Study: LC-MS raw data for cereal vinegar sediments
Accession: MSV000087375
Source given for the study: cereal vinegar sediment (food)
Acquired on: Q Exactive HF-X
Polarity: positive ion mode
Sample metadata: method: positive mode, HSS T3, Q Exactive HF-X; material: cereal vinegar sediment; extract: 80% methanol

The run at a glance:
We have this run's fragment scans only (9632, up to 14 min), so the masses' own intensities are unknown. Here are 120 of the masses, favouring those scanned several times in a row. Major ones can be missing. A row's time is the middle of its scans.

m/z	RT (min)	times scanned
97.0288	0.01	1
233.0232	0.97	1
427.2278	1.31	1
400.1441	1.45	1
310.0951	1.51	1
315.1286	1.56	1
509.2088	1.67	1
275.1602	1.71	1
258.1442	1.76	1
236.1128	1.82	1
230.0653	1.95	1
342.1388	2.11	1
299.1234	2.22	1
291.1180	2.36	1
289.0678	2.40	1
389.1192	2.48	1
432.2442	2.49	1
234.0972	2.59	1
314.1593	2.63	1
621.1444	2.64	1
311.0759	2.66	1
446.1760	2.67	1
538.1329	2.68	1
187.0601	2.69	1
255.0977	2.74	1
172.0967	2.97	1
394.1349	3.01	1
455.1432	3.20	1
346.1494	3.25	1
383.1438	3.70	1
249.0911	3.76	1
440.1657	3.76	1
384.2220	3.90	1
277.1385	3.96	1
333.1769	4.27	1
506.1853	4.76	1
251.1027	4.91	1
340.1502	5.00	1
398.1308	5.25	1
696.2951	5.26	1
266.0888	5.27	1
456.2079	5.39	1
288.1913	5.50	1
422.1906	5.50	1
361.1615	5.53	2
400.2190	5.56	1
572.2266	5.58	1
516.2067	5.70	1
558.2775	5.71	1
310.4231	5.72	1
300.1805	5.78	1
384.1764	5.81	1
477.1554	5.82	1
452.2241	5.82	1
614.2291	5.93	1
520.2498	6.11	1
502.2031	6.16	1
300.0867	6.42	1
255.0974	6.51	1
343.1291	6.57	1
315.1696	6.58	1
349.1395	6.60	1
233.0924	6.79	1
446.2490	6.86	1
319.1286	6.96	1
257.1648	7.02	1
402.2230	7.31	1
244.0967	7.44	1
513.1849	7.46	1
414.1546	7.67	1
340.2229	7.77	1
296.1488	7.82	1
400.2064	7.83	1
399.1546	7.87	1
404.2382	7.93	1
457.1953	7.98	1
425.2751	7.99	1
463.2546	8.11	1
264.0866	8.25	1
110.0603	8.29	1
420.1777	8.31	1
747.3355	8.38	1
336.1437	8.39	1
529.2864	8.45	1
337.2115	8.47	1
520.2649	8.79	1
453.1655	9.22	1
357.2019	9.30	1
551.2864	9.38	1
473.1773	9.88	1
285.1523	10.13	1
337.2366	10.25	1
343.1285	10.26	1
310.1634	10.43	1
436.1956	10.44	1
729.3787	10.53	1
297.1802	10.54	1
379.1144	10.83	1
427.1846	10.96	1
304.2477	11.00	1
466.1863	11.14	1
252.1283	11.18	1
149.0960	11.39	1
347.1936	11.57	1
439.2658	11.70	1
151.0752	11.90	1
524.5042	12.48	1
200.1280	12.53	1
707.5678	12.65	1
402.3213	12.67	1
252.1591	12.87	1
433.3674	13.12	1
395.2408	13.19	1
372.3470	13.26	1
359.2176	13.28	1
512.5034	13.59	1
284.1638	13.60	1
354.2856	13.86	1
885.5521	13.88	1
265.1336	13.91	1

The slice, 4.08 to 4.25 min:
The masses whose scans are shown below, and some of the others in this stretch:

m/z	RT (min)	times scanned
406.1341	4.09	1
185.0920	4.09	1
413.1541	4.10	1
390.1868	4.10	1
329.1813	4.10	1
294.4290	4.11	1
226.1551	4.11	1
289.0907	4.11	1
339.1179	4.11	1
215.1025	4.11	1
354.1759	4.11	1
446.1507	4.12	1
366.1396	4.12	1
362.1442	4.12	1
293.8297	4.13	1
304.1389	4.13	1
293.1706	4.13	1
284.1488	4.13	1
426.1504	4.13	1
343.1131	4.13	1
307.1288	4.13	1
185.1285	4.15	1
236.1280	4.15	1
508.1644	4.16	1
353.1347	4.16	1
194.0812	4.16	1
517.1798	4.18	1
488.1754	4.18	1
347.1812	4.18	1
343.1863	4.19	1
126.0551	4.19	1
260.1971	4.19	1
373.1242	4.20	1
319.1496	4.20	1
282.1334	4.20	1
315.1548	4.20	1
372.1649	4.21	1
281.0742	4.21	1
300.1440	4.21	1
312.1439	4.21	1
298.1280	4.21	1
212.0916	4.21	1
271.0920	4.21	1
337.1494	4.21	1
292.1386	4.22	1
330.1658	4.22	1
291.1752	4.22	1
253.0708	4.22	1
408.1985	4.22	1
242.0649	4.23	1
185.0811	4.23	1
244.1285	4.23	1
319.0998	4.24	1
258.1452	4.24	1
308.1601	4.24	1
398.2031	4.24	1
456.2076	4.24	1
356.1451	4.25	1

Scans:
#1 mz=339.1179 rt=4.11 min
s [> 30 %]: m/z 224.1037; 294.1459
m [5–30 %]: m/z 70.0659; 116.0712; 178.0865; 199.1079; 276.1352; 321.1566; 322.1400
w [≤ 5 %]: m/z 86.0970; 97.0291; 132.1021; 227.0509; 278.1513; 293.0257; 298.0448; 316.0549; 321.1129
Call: Fragments with one fitting formula: 116.0712 C5H10NO2+, 70.0659 C4H8N+.

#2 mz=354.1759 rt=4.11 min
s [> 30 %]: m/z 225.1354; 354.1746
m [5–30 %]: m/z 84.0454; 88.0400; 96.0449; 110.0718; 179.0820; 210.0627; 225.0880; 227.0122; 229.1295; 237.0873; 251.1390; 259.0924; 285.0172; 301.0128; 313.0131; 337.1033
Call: Neutral losses: C5H7NO3 to 225.1354. Fragments with one fitting formula: 110.0718 C5H8N3+, 96.0449 C5H6NO+, 88.0400 C3H6NO2+.

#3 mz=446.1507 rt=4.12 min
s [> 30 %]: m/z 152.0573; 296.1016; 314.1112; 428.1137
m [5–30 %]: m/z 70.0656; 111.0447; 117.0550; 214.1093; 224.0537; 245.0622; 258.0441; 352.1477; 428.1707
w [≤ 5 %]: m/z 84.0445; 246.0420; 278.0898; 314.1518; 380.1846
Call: Neutral losses: C5H8O4 to 314.1112. Ion C16H24N5O10+, likely [M+H]+ of C16H23N5O10; structure open. Class: Purine nucleosides.
Possible structures for C16H23N5O10 [M+H]+ (probability):
  O=C(CNc1nc2c(ncn2C2OC(CO)C(O)C2O)c(=O)[nH]1)C(O)C(O)C(O)CO (in silico) (0.11)
  not listed (0.89)

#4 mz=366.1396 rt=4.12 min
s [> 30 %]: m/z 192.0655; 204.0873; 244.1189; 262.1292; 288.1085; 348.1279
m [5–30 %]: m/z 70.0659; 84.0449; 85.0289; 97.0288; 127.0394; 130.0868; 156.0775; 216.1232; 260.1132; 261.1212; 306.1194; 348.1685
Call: Neutral losses: C2H4O2 to 306.1194, C6H10O5 to 204.0873. Tentative composition C14H24NO10+. May be an in-source fragment.

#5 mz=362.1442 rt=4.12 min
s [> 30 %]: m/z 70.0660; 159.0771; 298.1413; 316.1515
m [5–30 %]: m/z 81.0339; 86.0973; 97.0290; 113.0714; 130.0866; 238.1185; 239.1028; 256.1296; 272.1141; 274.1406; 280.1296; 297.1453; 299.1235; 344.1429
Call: Fragments with one fitting formula: 159.0771 C6H11N2O3+, 130.0866 C6H12NO2+, 113.0714 C5H9N2O+, 86.0973 C5H12N+, 70.0660 C4H8N+.

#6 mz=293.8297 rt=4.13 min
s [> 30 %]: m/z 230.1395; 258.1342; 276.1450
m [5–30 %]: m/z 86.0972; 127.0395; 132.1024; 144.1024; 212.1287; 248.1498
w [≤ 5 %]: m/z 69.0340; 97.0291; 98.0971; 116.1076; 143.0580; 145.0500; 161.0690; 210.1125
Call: Fragments with one fitting formula: 86.0972 C5H12N+.

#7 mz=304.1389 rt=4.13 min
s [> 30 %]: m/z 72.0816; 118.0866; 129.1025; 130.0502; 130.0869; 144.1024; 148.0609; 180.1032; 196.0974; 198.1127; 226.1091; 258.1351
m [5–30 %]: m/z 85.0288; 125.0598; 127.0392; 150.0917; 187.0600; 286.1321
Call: Neutral losses: CH2O2 to 258.1351. Ion C13H22NO7+, likely [M+H]+ of C13H21NO7; structure open. Class: Carboxylic acids and derivatives.

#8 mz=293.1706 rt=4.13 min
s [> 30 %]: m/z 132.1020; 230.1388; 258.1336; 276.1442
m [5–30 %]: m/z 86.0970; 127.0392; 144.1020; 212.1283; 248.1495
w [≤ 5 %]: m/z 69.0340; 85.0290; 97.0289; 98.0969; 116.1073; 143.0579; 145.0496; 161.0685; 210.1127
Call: Neutral losses: H2O + NH3 to 258.1336, CH3NO to 248.1495. The ion is C12H25N2O6+. Class: Carboxylic acids and derivatives.

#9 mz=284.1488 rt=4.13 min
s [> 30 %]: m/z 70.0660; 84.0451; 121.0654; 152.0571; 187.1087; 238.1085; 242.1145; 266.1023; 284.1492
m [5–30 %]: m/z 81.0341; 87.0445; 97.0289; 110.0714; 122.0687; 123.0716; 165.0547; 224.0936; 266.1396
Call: Neutral losses: H2O to 266.1396, C2H6O to 238.1085. Tentative composition C14H22NO5+. This ion alone may not settle the call.

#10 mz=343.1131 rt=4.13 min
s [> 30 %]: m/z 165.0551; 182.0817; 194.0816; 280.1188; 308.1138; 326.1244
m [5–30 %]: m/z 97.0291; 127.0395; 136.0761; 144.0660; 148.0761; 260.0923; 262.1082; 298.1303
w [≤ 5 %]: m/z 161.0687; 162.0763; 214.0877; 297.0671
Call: Fragments with one fitting formula: 144.0660 C6H10NO3+, 136.0761 C8H10NO+, 127.0395 C6H7O3+, 97.0291 C5H5O2+.

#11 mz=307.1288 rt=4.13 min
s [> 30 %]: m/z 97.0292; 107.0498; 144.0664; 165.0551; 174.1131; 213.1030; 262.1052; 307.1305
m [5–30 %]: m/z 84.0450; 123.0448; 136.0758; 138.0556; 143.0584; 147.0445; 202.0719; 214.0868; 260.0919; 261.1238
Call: Neutral losses: CH2O2 to 261.1238. Tentative composition C15H19N2O5+.

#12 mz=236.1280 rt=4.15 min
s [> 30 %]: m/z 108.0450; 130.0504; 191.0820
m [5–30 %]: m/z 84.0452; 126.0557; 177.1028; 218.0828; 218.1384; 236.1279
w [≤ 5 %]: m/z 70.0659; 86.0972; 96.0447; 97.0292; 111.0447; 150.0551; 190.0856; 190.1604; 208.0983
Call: Ion C13H18NO3+, likely [M+H]+ of C13H17NO3; structure open.

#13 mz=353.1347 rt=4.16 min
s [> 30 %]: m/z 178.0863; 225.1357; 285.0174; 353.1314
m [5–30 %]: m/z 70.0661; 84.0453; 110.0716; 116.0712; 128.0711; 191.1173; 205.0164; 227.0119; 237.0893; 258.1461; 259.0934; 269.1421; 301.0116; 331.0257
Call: Fragments with one fitting formula: 128.0711 C6H10NO2+, 116.0712 C5H10NO2+, 110.0716 C5H8N3+.

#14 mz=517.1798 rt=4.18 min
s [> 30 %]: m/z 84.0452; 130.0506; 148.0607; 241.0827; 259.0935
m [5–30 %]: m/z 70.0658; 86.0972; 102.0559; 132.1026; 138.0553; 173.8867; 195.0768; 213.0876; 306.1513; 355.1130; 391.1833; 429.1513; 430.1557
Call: Tentative composition C20H29N4O12+.

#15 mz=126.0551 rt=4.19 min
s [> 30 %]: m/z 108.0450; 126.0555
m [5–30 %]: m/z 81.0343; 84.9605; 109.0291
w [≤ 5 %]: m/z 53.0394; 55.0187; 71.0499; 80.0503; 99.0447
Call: The ion is C6H8NO2+.

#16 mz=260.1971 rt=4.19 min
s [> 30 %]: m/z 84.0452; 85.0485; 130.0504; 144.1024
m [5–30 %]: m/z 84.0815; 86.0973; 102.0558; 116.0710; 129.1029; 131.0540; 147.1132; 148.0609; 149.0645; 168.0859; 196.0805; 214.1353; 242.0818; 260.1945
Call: Ion C12H26N3O3+, likely [M+H]+ of C12H25N3O3; structure open. Class: Carboxylic acids and derivatives.

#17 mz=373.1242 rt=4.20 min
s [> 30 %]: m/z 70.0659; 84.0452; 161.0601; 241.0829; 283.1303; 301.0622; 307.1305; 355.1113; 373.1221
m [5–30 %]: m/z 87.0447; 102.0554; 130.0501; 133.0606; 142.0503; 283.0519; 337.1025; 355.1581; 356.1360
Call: Neutral losses: C5H8O4 to 241.0829. Fragments with one fitting formula: 130.0501 C5H8NO3+, 102.0554 C4H8NO2+, 87.0447 C4H7O2+, 84.0452 C4H6NO+, 70.0659 C4H8N+.

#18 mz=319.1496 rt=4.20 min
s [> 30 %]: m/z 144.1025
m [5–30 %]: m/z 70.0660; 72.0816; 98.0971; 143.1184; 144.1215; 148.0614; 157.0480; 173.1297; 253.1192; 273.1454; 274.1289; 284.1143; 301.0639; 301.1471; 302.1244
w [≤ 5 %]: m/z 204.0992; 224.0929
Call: Ion C13H23N2O7+, likely [M+H]+ of C13H22N2O7; structure open. Class: Carboxylic acids and derivatives.

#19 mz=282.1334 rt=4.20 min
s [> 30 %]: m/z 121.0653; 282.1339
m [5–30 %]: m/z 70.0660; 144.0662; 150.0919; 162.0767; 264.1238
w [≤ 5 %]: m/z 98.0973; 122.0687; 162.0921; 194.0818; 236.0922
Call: The ion is C14H20NO5+.

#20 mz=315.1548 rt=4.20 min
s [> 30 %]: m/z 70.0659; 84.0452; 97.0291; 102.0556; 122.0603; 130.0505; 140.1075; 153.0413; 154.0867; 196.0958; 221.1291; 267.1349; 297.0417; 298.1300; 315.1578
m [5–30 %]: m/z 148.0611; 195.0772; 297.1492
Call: Tentative composition C14H23N2O6+.

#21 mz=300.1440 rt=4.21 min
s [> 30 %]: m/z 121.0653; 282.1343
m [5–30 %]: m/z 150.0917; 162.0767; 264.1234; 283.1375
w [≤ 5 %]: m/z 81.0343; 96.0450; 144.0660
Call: Ion C14H22NO6+, likely [M+H]+ of C14H21NO6; structure open.
Possible structures for C14H21NO6 [M+H]+ (probability):
  Oc1ccc(CCNCC2(O)OCC(O)C(O)C2O)cc1 (in silico) (0.06)
  OCC1OC(O)(CNCCc2ccc(O)cc2)C(O)C1O (in silico) (0.05)
  not listed (0.89)

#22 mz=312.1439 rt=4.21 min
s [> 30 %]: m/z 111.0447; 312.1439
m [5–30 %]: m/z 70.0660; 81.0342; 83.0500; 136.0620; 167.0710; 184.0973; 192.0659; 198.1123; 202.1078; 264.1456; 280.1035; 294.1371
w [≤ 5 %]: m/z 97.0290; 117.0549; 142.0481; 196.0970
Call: Tentative composition C15H22NO6+.

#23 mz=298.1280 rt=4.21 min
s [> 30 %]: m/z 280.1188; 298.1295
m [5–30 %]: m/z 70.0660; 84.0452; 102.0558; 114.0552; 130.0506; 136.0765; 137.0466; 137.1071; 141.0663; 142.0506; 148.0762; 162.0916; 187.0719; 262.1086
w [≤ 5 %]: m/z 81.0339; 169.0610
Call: Neutral losses: H2O to 280.1188, 2 H2O to 262.1086, C6H10O5 to 136.0765. Tentative composition C14H20NO6+.
Possible structures for C14H19NO6 [M+H]+ (probability):
  COc1ccc(C=NC2C(O)OC(CO)C(O)C2O)cc1 (0.19)
  COc1ccc(C=NC(C=O)C(O)C(O)C(O)CO)cc1 (0.04)
  not listed (0.77)

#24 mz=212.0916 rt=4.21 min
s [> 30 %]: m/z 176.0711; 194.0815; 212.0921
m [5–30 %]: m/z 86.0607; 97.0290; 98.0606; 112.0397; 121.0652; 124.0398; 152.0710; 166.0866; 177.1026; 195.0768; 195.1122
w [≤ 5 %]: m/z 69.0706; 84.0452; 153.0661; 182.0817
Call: The ion is C10H14NO4+.

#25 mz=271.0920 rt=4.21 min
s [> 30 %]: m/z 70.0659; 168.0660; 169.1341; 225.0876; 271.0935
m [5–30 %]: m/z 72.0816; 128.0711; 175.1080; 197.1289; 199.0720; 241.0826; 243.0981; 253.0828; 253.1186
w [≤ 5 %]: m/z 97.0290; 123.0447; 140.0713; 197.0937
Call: The ion is C11H15N2O6+. Class: Carboxylic acids and derivatives.

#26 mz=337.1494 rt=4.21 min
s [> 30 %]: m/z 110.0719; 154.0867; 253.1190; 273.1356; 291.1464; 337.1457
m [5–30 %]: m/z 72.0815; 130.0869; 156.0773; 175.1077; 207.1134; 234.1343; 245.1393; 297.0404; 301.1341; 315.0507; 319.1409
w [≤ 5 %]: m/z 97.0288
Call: Neutral losses: H2O to 319.1409, CH2O2 to 291.1464, CH2O2 + H2O to 273.1356. Fragments with one fitting formula: 156.0773 C6H10N3O2+, 154.0867 C8H12NO2+, 130.0869 C6H12NO2+, 110.0719 C5H8N3+, 72.0815 C4H10N+. Candidate ion formulas, none certain: C15H21N4O5+ 0.52. Top candidate: [M+H]+ of C15H20N4O5.

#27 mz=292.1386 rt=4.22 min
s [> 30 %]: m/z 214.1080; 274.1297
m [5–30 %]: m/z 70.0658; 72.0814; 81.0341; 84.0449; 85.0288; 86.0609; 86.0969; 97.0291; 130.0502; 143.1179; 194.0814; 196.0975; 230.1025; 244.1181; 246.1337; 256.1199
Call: Ion C12H22NO7+, likely [M+H]+ of C12H21NO7; structure open.

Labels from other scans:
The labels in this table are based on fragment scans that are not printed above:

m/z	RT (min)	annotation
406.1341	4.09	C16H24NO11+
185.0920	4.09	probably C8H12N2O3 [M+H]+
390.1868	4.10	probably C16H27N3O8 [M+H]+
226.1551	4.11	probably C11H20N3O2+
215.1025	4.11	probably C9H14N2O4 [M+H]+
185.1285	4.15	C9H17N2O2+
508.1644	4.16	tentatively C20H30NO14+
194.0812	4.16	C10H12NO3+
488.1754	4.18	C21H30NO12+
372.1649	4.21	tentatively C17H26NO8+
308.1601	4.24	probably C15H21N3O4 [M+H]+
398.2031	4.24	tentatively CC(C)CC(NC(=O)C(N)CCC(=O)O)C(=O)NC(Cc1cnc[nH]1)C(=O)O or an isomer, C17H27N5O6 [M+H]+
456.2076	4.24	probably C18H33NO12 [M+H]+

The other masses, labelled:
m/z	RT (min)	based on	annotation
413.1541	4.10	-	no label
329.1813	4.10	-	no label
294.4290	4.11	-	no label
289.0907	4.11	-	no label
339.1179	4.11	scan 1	no label
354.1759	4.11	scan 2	no label
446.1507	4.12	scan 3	probably C16H23N5O10 [M+H]+
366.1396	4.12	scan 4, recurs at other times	tentatively C14H24NO10+ (perhaps background, or a peak's tail)
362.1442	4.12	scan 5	no label
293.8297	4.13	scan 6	no label
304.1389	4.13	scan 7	probably C13H21NO7 [M+H]+
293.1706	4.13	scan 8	C12H25N2O6+
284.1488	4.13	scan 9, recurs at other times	tentatively C14H22NO5+ (perhaps background, or a peak's tail)
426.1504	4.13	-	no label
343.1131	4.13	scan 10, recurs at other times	no label (perhaps background, or a peak's tail)
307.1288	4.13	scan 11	tentatively C15H19N2O5+
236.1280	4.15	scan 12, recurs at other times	probably C13H17NO3 [M+H]+ (perhaps background, or a peak's tail)
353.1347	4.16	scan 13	no label
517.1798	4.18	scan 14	tentatively C20H29N4O12+
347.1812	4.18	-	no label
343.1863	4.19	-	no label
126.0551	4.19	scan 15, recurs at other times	C6H8NO2+ (perhaps background, or a peak's tail)
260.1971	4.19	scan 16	probably C12H25N3O3 [M+H]+
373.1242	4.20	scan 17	no label
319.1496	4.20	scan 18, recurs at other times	probably C13H22N2O7 [M+H]+ (perhaps background, or a peak's tail)
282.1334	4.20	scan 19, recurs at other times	C14H20NO5+ (perhaps background, or a peak's tail)
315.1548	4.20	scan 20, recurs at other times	tentatively C14H23N2O6+ (perhaps background, or a peak's tail)
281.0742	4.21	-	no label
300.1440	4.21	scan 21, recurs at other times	probably C14H21NO6 [M+H]+ (perhaps background, or a peak's tail)
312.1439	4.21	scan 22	tentatively C15H22NO6+
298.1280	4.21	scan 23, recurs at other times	tentatively C14H20NO6+ (perhaps background, or a peak's tail)
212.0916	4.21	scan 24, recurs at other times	C10H14NO4+ (perhaps background, or a peak's tail)
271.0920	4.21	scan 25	C11H15N2O6+
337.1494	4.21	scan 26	no label
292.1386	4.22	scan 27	probably C12H21NO7 [M+H]+
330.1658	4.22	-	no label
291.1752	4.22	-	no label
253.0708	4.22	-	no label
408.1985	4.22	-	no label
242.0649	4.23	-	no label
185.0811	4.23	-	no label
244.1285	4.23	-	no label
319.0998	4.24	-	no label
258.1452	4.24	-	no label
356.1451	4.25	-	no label